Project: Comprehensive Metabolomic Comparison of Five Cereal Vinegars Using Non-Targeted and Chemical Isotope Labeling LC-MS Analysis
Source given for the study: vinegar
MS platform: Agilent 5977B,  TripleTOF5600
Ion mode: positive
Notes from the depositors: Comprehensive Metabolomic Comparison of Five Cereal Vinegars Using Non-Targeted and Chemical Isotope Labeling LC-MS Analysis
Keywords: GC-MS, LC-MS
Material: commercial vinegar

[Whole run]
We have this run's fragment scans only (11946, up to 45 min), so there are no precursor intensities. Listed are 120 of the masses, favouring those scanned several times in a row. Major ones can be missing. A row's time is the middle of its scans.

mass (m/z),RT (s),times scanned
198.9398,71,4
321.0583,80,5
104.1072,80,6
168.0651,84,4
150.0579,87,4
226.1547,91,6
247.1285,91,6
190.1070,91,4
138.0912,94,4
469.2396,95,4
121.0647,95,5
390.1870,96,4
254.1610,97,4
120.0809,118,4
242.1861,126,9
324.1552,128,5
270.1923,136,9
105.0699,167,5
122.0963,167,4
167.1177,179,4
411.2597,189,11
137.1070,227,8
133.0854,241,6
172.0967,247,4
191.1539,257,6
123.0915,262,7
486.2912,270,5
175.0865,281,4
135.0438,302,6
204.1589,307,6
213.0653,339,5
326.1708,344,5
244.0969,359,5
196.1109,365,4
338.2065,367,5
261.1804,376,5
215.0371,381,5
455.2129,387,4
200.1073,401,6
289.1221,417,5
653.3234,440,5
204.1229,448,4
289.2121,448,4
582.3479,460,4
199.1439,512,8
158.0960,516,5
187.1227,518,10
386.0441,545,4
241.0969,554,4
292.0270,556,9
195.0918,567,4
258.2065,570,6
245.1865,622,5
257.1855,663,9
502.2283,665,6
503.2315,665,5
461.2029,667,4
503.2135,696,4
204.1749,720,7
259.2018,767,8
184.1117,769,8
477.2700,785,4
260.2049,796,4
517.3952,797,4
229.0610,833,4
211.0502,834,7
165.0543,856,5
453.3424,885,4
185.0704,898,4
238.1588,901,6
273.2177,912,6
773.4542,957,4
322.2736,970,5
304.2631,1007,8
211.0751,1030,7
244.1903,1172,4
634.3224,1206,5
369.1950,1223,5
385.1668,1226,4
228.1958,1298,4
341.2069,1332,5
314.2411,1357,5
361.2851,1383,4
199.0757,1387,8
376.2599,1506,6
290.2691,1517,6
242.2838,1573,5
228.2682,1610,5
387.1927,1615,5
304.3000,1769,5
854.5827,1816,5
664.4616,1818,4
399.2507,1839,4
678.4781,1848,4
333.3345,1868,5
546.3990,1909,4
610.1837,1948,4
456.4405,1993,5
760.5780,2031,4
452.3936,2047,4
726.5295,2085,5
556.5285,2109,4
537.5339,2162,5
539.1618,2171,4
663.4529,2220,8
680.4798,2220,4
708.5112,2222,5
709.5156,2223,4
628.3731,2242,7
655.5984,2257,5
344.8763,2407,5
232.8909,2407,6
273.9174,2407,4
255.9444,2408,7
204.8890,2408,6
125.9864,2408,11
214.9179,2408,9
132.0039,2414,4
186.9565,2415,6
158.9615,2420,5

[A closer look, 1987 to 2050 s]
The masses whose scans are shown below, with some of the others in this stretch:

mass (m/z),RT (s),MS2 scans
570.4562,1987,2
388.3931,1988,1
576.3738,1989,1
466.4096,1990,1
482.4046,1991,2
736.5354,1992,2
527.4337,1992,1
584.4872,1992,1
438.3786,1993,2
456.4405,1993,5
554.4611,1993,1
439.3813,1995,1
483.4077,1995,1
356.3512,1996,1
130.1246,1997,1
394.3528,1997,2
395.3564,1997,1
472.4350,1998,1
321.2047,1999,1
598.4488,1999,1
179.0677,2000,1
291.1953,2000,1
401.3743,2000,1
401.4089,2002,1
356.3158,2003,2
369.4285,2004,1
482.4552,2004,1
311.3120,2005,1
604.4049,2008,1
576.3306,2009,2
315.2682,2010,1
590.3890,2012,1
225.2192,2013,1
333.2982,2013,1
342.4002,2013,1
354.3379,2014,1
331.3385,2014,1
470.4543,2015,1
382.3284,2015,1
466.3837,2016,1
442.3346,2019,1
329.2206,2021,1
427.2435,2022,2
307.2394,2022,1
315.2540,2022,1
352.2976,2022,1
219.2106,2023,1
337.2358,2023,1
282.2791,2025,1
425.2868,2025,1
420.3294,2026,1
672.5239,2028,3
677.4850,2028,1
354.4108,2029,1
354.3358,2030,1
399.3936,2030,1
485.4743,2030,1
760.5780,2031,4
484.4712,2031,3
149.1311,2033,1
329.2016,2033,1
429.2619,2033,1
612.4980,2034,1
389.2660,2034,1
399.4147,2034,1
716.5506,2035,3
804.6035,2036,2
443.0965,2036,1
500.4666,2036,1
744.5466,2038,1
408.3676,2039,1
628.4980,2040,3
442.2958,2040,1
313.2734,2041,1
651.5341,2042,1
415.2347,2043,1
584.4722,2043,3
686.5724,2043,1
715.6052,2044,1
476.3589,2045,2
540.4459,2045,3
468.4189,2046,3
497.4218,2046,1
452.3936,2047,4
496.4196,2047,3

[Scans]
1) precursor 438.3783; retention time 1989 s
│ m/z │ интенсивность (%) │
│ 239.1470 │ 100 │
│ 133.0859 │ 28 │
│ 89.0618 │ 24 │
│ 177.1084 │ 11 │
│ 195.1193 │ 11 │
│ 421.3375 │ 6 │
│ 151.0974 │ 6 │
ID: Composition C23H52NO6+; not identified further. This scan alone may not settle the call.

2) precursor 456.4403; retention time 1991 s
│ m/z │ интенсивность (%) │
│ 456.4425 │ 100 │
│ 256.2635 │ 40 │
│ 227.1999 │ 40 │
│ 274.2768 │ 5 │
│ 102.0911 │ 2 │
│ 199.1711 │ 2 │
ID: Best ion formula, uncertain: C28H58NO3+.
Annotated peaks: m/z 102.0911 C5H12NO+; m/z 227.1999 C14H27O2+; m/z 256.2635 C16H34NO+; m/z 456.4425 C28H58NO3+ (precursor)

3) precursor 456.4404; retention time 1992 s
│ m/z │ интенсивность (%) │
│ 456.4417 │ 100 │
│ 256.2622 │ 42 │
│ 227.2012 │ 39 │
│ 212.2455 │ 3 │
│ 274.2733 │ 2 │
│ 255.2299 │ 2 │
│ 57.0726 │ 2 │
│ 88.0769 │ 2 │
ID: Composition C28H58NO3+; not identified further. This scan alone may not settle the call.

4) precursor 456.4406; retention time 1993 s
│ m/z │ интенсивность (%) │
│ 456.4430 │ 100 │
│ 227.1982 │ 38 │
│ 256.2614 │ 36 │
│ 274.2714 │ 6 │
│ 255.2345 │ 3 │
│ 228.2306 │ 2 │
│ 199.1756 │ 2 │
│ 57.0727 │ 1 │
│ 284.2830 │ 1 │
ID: Best ion formula, uncertain: C28H58NO3+. This scan alone may not settle the call.

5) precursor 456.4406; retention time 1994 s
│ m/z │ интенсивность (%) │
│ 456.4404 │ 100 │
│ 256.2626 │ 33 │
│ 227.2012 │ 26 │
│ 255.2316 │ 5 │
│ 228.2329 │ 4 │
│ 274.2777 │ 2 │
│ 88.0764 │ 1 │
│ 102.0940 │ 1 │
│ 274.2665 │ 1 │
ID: Best ion formula, uncertain: C28H58NO3+.
Annotated peaks: m/z 227.2012 C14H27O2+; m/z 228.2329 C14H30NO+; m/z 255.2316 C16H31O2+; m/z 256.2626 C16H34NO+; m/z 456.4404 C28H58NO3+ (precursor)

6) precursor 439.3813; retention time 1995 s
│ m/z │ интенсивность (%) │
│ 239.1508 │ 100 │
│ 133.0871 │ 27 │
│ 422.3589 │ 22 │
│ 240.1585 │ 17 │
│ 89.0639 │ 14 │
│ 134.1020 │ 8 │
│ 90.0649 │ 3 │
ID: Best ion formula, uncertain: C23H52NO6+. The selected precursor is its M+1 isotope peak.

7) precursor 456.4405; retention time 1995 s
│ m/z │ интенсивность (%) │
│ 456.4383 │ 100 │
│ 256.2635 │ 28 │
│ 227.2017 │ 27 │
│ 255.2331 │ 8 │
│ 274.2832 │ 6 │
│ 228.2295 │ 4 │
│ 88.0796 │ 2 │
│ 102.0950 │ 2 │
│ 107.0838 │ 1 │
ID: Formula candidates: C28H58NO3+ 0.84. The first would be C28H57NO3 as [M+H]+. Under C28H58NO3+: assigned ions: 256.2635 C16H34NO+, 255.2331 C16H31O2+, 227.2017 C14H27O2+.

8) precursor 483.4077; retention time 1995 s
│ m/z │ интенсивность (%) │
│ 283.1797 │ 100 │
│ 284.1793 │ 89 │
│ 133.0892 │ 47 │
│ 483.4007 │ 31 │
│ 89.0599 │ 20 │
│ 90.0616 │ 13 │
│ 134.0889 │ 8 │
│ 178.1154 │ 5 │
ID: Best ion formula, uncertain: C25H56NO7+. The selected precursor is its M+1 isotope peak.

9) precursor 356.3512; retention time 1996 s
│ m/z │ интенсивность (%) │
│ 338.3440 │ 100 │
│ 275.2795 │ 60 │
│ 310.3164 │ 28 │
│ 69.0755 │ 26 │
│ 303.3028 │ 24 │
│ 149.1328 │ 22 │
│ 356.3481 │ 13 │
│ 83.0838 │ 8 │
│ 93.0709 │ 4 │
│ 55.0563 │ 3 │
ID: Composition C22H46NO2+; not identified further.

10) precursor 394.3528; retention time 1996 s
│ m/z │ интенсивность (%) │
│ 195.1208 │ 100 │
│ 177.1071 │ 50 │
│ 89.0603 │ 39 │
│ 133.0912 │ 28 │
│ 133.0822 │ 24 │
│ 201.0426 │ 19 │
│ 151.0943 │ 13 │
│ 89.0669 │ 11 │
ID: Best ion formula, uncertain: C21H48NO5+. The call may need more than this one scan.

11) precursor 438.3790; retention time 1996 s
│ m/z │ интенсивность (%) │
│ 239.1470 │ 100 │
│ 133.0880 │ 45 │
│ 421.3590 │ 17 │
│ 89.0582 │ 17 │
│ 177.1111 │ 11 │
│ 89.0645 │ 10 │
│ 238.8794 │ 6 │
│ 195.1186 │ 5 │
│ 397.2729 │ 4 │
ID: Composition C23H52NO6+; not identified further. This scan alone may not settle the call.

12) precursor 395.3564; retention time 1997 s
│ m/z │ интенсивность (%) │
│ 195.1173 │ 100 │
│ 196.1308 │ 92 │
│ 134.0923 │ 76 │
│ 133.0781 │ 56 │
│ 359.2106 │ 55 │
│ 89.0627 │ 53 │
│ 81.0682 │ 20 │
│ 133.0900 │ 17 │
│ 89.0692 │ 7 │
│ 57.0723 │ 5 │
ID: Composition C21H48NO5+; not identified further. The selected precursor is its M+1 isotope peak.

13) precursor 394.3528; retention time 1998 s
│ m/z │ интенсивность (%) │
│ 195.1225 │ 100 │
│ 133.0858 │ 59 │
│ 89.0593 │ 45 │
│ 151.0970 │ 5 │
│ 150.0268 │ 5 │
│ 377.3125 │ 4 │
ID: C21H48NO5+; most likely C21H44O5 as [M+NH4]+. No structure assigned. Class: Organooxygen compounds.
Annotated peaks: m/z 151.0970 C6H15O4+; m/z 195.1225 C8H19O5+
Possible structures for C21H44O5 [M+NH4]+ (probability): 2-[2-[2-(2-tridecoxyethoxy)ethoxy]ethoxy]ethanol, CCCCCCCCCCCCCOCCOCCOCCOCCO 13%; 2-[2-[2-(2-tridecan-7-yloxyethoxy)ethoxy]ethoxy]ethanol, CCCCCCC(CCCCCC)OCCOCCOCCOCCO 6%; CCCCCCCCCCCC(C)OCCOCCOCCOCCO (in silico) 4%; something else 77%

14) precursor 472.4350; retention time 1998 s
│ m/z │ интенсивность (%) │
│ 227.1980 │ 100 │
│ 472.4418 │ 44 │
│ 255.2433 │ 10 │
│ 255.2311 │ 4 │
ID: Best ion formula, uncertain: C28H58NO4+. Some main peaks are unassigned, so the spectrum may be mixed.

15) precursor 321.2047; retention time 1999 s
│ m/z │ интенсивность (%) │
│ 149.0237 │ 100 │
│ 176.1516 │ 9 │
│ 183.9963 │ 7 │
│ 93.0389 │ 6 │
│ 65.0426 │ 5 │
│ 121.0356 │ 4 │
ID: C19H29O4+; most likely C19H28O4 as [M+H]+. No structure assigned.
Annotated peaks: m/z 149.0237 C8H5O3+
Possible structures for C19H28O4 [M+H]+ (probability): 2-undecoxycarbonylbenzoic acid, CCCCCCCCCCCOC(=O)c1ccccc1C(=O)O 13%; 1-O-butyl 2-O-heptyl benzene-1,2-dicarboxylate, CCCCCCCOC(=O)c1ccccc1C(=O)OCCCC 8%; 2-O-(3-methylpentyl) 1-O-pentyl benzene-1,2-dicarboxylate, CCCCCOC(=O)c1ccccc1C(=O)OCCC(C)CC 7%; 2-O-hexyl 1-O-pentyl benzene-1,2-dicarboxylate, CCCCCCOC(=O)c1ccccc1C(=O)OCCCCC (in silico) 6%; 2-(8-methyldecoxycarbonyl)benzoic acid, CCC(C)CCCCCCCOC(=O)c1ccccc1C(=O)O 5%; something else 61%

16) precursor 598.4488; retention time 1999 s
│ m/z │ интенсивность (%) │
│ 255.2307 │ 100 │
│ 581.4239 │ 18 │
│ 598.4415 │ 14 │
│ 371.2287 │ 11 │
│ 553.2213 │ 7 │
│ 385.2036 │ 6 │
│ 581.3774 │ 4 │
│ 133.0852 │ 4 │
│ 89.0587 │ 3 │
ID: [M+NH4]+ of C30H60O10; probably CCCCCCCCCCCCCC(=O)OCCOCCOCCOCCOCCOCCOCCOCCO or a near isomer.
Annotated peaks: m/z 255.2307 C16H31O2+; m/z 371.2287 C16H35O9+; m/z 581.4239 C30H61O10+ (NH3 lost)

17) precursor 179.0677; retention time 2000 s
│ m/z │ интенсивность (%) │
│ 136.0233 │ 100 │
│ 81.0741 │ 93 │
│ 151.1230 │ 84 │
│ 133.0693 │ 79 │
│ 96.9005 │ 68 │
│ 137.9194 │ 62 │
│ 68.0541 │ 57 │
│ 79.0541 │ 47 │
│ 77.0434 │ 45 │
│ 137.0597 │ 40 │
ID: Small ions: 79.0541 C6H7+.

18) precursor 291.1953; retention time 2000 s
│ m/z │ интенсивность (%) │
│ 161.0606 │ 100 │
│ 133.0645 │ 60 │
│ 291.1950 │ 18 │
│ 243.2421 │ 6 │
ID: [M+H]+ of C18H26O3; best candidate, uncertain: Octinoxate, CCCCC(CC)COC(=O)C=Cc1ccc(OC)cc1. This scan alone may not settle the call.
Annotated peaks: m/z 133.0645 C9H9O+; m/z 161.0606 C10H9O2+; m/z 291.1950 C18H27O3+ (precursor)
Possible structures for C18H26O3 [M+H]+ (probability): Octinoxate, CCCCC(CC)COC(=O)C=Cc1ccc(OC)cc1 52%; octyl 3-(4-methoxyphenyl)prop-2-enoate, CCCCCCCCOC(=O)C=Cc1ccc(OC)cc1 23%; something else 25%

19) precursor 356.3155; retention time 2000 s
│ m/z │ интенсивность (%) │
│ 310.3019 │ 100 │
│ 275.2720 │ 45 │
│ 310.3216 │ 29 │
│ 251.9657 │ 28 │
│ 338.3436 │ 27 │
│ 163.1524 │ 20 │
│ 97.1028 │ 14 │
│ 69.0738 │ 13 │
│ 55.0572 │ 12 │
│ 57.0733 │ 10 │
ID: Best ion formula, uncertain: C21H42NO3+.

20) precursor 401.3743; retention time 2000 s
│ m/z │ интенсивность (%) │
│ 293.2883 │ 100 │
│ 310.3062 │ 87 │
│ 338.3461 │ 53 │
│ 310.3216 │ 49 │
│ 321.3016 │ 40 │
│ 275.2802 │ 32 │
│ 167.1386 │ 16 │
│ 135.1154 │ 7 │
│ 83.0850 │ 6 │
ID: Best ion formula, uncertain: C23H49N2O3+. This scan alone may not settle the call. Some main peaks are unassigned, so the spectrum may be mixed.

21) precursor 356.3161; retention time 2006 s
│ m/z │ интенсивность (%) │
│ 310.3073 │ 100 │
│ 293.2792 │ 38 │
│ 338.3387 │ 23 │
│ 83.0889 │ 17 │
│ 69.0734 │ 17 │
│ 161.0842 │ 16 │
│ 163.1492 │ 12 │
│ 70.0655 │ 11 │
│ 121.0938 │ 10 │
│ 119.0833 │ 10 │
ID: Composition C21H42NO3+; not identified further.

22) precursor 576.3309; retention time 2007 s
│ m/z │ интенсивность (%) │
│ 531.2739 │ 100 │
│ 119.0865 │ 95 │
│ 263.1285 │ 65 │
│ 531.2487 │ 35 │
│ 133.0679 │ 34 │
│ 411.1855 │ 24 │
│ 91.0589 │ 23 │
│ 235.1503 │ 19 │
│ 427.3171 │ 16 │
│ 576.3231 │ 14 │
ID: Mass differences fit C2H7N to 531.2739. Small ions: 119.0865 C9H11+.

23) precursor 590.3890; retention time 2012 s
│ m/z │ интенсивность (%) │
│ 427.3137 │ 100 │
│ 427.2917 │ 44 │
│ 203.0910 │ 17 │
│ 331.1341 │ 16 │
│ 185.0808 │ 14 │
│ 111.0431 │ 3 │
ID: Best ion formula, uncertain: C30H56NO10+. This scan alone may not settle the call.

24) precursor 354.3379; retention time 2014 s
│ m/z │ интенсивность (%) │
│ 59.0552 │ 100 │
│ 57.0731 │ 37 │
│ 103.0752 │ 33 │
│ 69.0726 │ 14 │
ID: Best ion formula, uncertain: C22H44NO2+. This scan alone may not settle the call.

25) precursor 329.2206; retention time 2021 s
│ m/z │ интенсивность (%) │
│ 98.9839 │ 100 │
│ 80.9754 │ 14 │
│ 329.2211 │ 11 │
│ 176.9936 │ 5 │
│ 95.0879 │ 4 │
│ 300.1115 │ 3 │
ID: Composition C16H35NaO3P+; not identified further. Another ion of the same compound would help confirm this.

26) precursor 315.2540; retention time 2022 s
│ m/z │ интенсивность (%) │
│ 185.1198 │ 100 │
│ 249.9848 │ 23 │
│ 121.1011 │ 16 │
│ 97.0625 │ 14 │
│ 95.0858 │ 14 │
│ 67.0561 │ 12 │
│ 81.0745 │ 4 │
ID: C18H35O4+; most likely C18H34O4 as [M+H]+. No structure assigned.

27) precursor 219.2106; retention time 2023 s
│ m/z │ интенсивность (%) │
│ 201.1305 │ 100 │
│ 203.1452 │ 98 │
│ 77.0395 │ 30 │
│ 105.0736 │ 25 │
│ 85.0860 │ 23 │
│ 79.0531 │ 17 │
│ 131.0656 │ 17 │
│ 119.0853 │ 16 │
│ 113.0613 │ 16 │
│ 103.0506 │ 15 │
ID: Small ions: 119.0853 C9H11+, 77.0395 C6H5+.

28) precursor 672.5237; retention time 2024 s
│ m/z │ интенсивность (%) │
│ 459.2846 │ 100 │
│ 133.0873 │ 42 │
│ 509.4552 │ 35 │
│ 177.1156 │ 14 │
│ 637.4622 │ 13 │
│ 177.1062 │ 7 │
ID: Best ion formula, uncertain: C34H74NO11+. This scan alone may not settle the call.

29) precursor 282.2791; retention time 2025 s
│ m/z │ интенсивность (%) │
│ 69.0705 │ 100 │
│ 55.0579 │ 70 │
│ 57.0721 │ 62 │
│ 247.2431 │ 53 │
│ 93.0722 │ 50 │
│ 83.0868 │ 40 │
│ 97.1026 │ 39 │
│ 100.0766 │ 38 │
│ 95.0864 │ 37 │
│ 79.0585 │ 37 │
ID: Tentatively the lipid FA 18:1 amide (C18H35NO, [M+H]+).
Annotated peaks: m/z 69.0705 C5H9+; m/z 83.0868 C6H11+; m/z 95.0864 C7H11+; m/z 97.1026 C7H13+; m/z 100.0766 C5H10NO+; m/z 247.2431 C18H31+ (H2O + NH3 lost)

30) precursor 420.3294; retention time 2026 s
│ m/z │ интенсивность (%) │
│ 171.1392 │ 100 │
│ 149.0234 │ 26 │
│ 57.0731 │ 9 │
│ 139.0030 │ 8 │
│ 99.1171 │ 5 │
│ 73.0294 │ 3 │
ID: [M+NH4]+ of C22H42O6; best candidate, uncertain: Triethylene glycol bis(2-ethylhexanoate), CCCCC(CC)C(=O)OCCOCCOCCOC(=O)C(CC)CCCC.
Annotated peaks: m/z 99.1171 C7H15+; m/z 171.1392 C10H19O2+
Possible structures for C22H42O6 [M+NH4]+ (probability): Triethylene glycol bis(2-ethylhexanoate), CCCCC(CC)C(=O)OCCOCCOCCOC(=O)C(CC)CCCC 58%; something else 42%

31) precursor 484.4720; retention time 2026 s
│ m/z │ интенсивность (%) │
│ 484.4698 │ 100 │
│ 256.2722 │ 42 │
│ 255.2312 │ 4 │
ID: Best ion formula, uncertain: C30H62NO3+. This scan alone may not settle the call.

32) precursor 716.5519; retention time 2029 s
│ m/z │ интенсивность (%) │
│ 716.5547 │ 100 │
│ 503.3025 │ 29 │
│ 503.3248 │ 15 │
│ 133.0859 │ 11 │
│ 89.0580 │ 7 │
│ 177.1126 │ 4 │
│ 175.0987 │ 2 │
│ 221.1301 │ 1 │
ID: Best ion formula, uncertain: C36H78NO12+. The call may need more than this one scan.

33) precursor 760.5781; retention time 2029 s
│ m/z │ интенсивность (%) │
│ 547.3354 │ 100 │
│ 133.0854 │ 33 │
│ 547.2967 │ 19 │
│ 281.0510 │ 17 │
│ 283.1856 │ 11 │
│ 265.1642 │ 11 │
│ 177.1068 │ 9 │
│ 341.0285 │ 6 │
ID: Best ion formula, uncertain: C38H82NO13+.
Annotated peaks: m/z 133.0854 C6H13O3+; m/z 265.1642 C12H25O6+; m/z 281.0510 C9H13O10+; m/z 547.3354 C24H51O13+
Possible structures for C38H78O13 [M+NH4]+ (probability): CCCCCCCCCCCCCCOCCOCCOCCOCCOCCOCCOCCOCCOCCOCCOCCOCCO 22%; something else 78%

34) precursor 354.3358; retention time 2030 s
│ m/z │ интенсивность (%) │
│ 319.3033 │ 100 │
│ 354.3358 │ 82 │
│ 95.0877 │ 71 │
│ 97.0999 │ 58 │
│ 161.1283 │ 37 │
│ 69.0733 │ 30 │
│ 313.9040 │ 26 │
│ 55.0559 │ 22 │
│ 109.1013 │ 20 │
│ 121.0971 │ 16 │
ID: Composition C22H44NO2+; not identified further. This scan alone may not settle the call.

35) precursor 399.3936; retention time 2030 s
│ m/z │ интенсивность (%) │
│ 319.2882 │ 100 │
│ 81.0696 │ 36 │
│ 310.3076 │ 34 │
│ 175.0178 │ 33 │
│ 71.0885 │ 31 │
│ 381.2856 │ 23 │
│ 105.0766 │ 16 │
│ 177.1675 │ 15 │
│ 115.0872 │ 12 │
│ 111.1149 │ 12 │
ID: Small ions: 115.0872 C5H11N2O+, 81.0696 C6H9+.

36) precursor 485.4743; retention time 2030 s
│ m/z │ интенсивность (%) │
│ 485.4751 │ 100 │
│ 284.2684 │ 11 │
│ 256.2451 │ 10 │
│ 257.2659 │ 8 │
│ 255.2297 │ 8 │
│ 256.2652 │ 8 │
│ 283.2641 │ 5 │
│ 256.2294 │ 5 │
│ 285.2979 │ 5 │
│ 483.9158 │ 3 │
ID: Best ion formula, uncertain: C30H62NO3+. The selected precursor is its M+1 isotope peak.

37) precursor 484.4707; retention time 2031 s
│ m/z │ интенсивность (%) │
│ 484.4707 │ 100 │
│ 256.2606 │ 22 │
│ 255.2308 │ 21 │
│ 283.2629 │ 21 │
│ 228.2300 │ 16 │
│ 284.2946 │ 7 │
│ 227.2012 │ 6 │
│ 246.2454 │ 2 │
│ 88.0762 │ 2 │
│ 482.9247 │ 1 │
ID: Best ion formula, uncertain: C30H62NO3+.
Annotated peaks: m/z 88.0762 C4H10NO+; m/z 227.2012 C14H27O2+; m/z 255.2308 C16H31O2+; m/z 283.2629 C18H35O2+; m/z 284.2946 C18H38NO+; m/z 484.4707 C30H62NO3+ (precursor)

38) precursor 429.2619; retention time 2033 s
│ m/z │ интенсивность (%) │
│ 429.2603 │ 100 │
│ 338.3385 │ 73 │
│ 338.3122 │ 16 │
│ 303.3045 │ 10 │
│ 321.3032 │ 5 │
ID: Best ion formula, uncertain: C24H38NaO5+. This scan alone may not settle the call.

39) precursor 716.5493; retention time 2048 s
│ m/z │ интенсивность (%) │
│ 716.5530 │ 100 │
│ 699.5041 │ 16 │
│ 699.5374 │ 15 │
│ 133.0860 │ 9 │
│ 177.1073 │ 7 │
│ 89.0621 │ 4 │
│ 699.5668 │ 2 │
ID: Best ion formula, uncertain: C36H78NO12+. The call may need more than this one scan.

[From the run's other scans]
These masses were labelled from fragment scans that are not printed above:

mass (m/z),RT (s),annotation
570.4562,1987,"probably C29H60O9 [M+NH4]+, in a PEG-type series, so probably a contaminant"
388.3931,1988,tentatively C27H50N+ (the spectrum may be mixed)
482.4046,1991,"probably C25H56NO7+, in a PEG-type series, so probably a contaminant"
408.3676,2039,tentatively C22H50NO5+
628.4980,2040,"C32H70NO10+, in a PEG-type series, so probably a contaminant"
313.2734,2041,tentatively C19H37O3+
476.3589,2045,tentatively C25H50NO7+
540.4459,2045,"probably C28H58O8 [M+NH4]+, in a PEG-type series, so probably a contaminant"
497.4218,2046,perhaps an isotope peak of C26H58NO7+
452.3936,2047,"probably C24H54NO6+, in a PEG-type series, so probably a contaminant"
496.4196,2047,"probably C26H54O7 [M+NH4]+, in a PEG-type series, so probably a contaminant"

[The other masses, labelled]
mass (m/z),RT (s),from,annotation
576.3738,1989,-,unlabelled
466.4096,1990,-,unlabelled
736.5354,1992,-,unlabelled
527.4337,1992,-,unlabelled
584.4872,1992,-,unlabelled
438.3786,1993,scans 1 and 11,"probably C23H52NO6+, in a PEG-type series, so probably a contaminant"
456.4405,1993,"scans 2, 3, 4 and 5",tentatively C28H58NO3+
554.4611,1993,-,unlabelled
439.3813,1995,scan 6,perhaps an isotope peak of C23H52NO6+
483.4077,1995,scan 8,perhaps an isotope peak of C25H56NO7+
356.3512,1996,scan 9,probably C22H46NO2+
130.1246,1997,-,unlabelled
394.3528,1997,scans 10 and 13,"probably C21H44O5 [M+NH4]+, in a PEG-type series, so probably a contaminant"
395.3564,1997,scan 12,perhaps an isotope peak of C21H48NO5+
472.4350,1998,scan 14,tentatively C28H58NO4+ (the spectrum may be mixed)
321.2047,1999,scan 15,probably C19H28O4 [M+H]+
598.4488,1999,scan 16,"likely CCCCCCCCCCCCCC(=O)OCCOCCOCCOCCOCCOCCOCCOCCO or an isomer, C30H60O10 [M+NH4]+, usually a lab contaminant"
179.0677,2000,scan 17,unlabelled
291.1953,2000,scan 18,"tentatively Octinoxate, C18H26O3 [M+H]+, usually a lab contaminant"
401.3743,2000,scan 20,tentatively C23H49N2O3+ (the spectrum may be mixed)
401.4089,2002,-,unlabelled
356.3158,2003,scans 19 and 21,tentatively C21H42NO3+
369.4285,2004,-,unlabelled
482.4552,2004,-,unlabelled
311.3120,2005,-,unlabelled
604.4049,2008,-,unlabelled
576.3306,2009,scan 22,unlabelled
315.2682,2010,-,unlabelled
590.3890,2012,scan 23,tentatively C30H56NO10+
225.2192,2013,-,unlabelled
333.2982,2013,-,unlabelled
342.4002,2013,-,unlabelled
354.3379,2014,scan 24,tentatively C22H44NO2+
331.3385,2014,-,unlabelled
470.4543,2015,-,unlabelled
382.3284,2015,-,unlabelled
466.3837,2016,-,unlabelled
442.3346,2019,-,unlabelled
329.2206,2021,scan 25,probably C16H35NaO3P+
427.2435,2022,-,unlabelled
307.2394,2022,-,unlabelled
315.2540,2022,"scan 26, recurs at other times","probably C18H34O4 [M+H]+ (perhaps background, or a peak's tail)"
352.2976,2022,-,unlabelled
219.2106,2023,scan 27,unlabelled
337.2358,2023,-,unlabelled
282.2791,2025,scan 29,"tentatively FA 18:1 amide, C18H35NO [M+H]+, usually a lab contaminant"
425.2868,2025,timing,"probably [M+Na]+ of the molecule that gives 420.3294 (tentatively Triethylene glycol bis(2-ethylhexanoate)), usually a lab contaminant"
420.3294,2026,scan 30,"tentatively Triethylene glycol bis(2-ethylhexanoate), C22H42O6 [M+NH4]+, usually a lab contaminant"
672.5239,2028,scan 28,"tentatively C34H74NO11+, in a PEG-type series, so probably a contaminant"
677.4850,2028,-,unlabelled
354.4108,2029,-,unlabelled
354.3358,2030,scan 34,probably C22H44NO2+
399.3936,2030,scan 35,unlabelled
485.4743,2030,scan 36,perhaps an isotope peak of C30H62NO3+
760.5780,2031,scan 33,"tentatively C38H82NO13+, in a PEG-type series, so probably a contaminant"
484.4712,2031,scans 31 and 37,tentatively C30H62NO3+
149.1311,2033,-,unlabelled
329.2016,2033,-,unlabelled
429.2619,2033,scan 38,tentatively C24H38NaO5+
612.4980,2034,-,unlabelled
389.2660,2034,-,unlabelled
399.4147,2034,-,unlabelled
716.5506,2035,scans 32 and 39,"tentatively C36H78NO12+, in a PEG-type series, so probably a contaminant"
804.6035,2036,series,"probably a PEG-type polymer or detergent, in a series 44.026 Da apart in neutral mass"
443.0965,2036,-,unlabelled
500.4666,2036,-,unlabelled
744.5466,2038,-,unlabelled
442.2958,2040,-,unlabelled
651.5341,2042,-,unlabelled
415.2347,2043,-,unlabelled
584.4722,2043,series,"probably a PEG-type polymer or detergent, in a series 44.026 Da apart in neutral mass"
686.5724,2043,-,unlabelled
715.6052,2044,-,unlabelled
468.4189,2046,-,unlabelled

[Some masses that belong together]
- At 2026 s, 2 masses probably come from one molecule, tentatively Triethylene glycol bis(2-ethylhexanoate) (C22H42O6), usually a lab contaminant: 420.3294 [M+NH4]+ and 425.2868 [M+Na]+.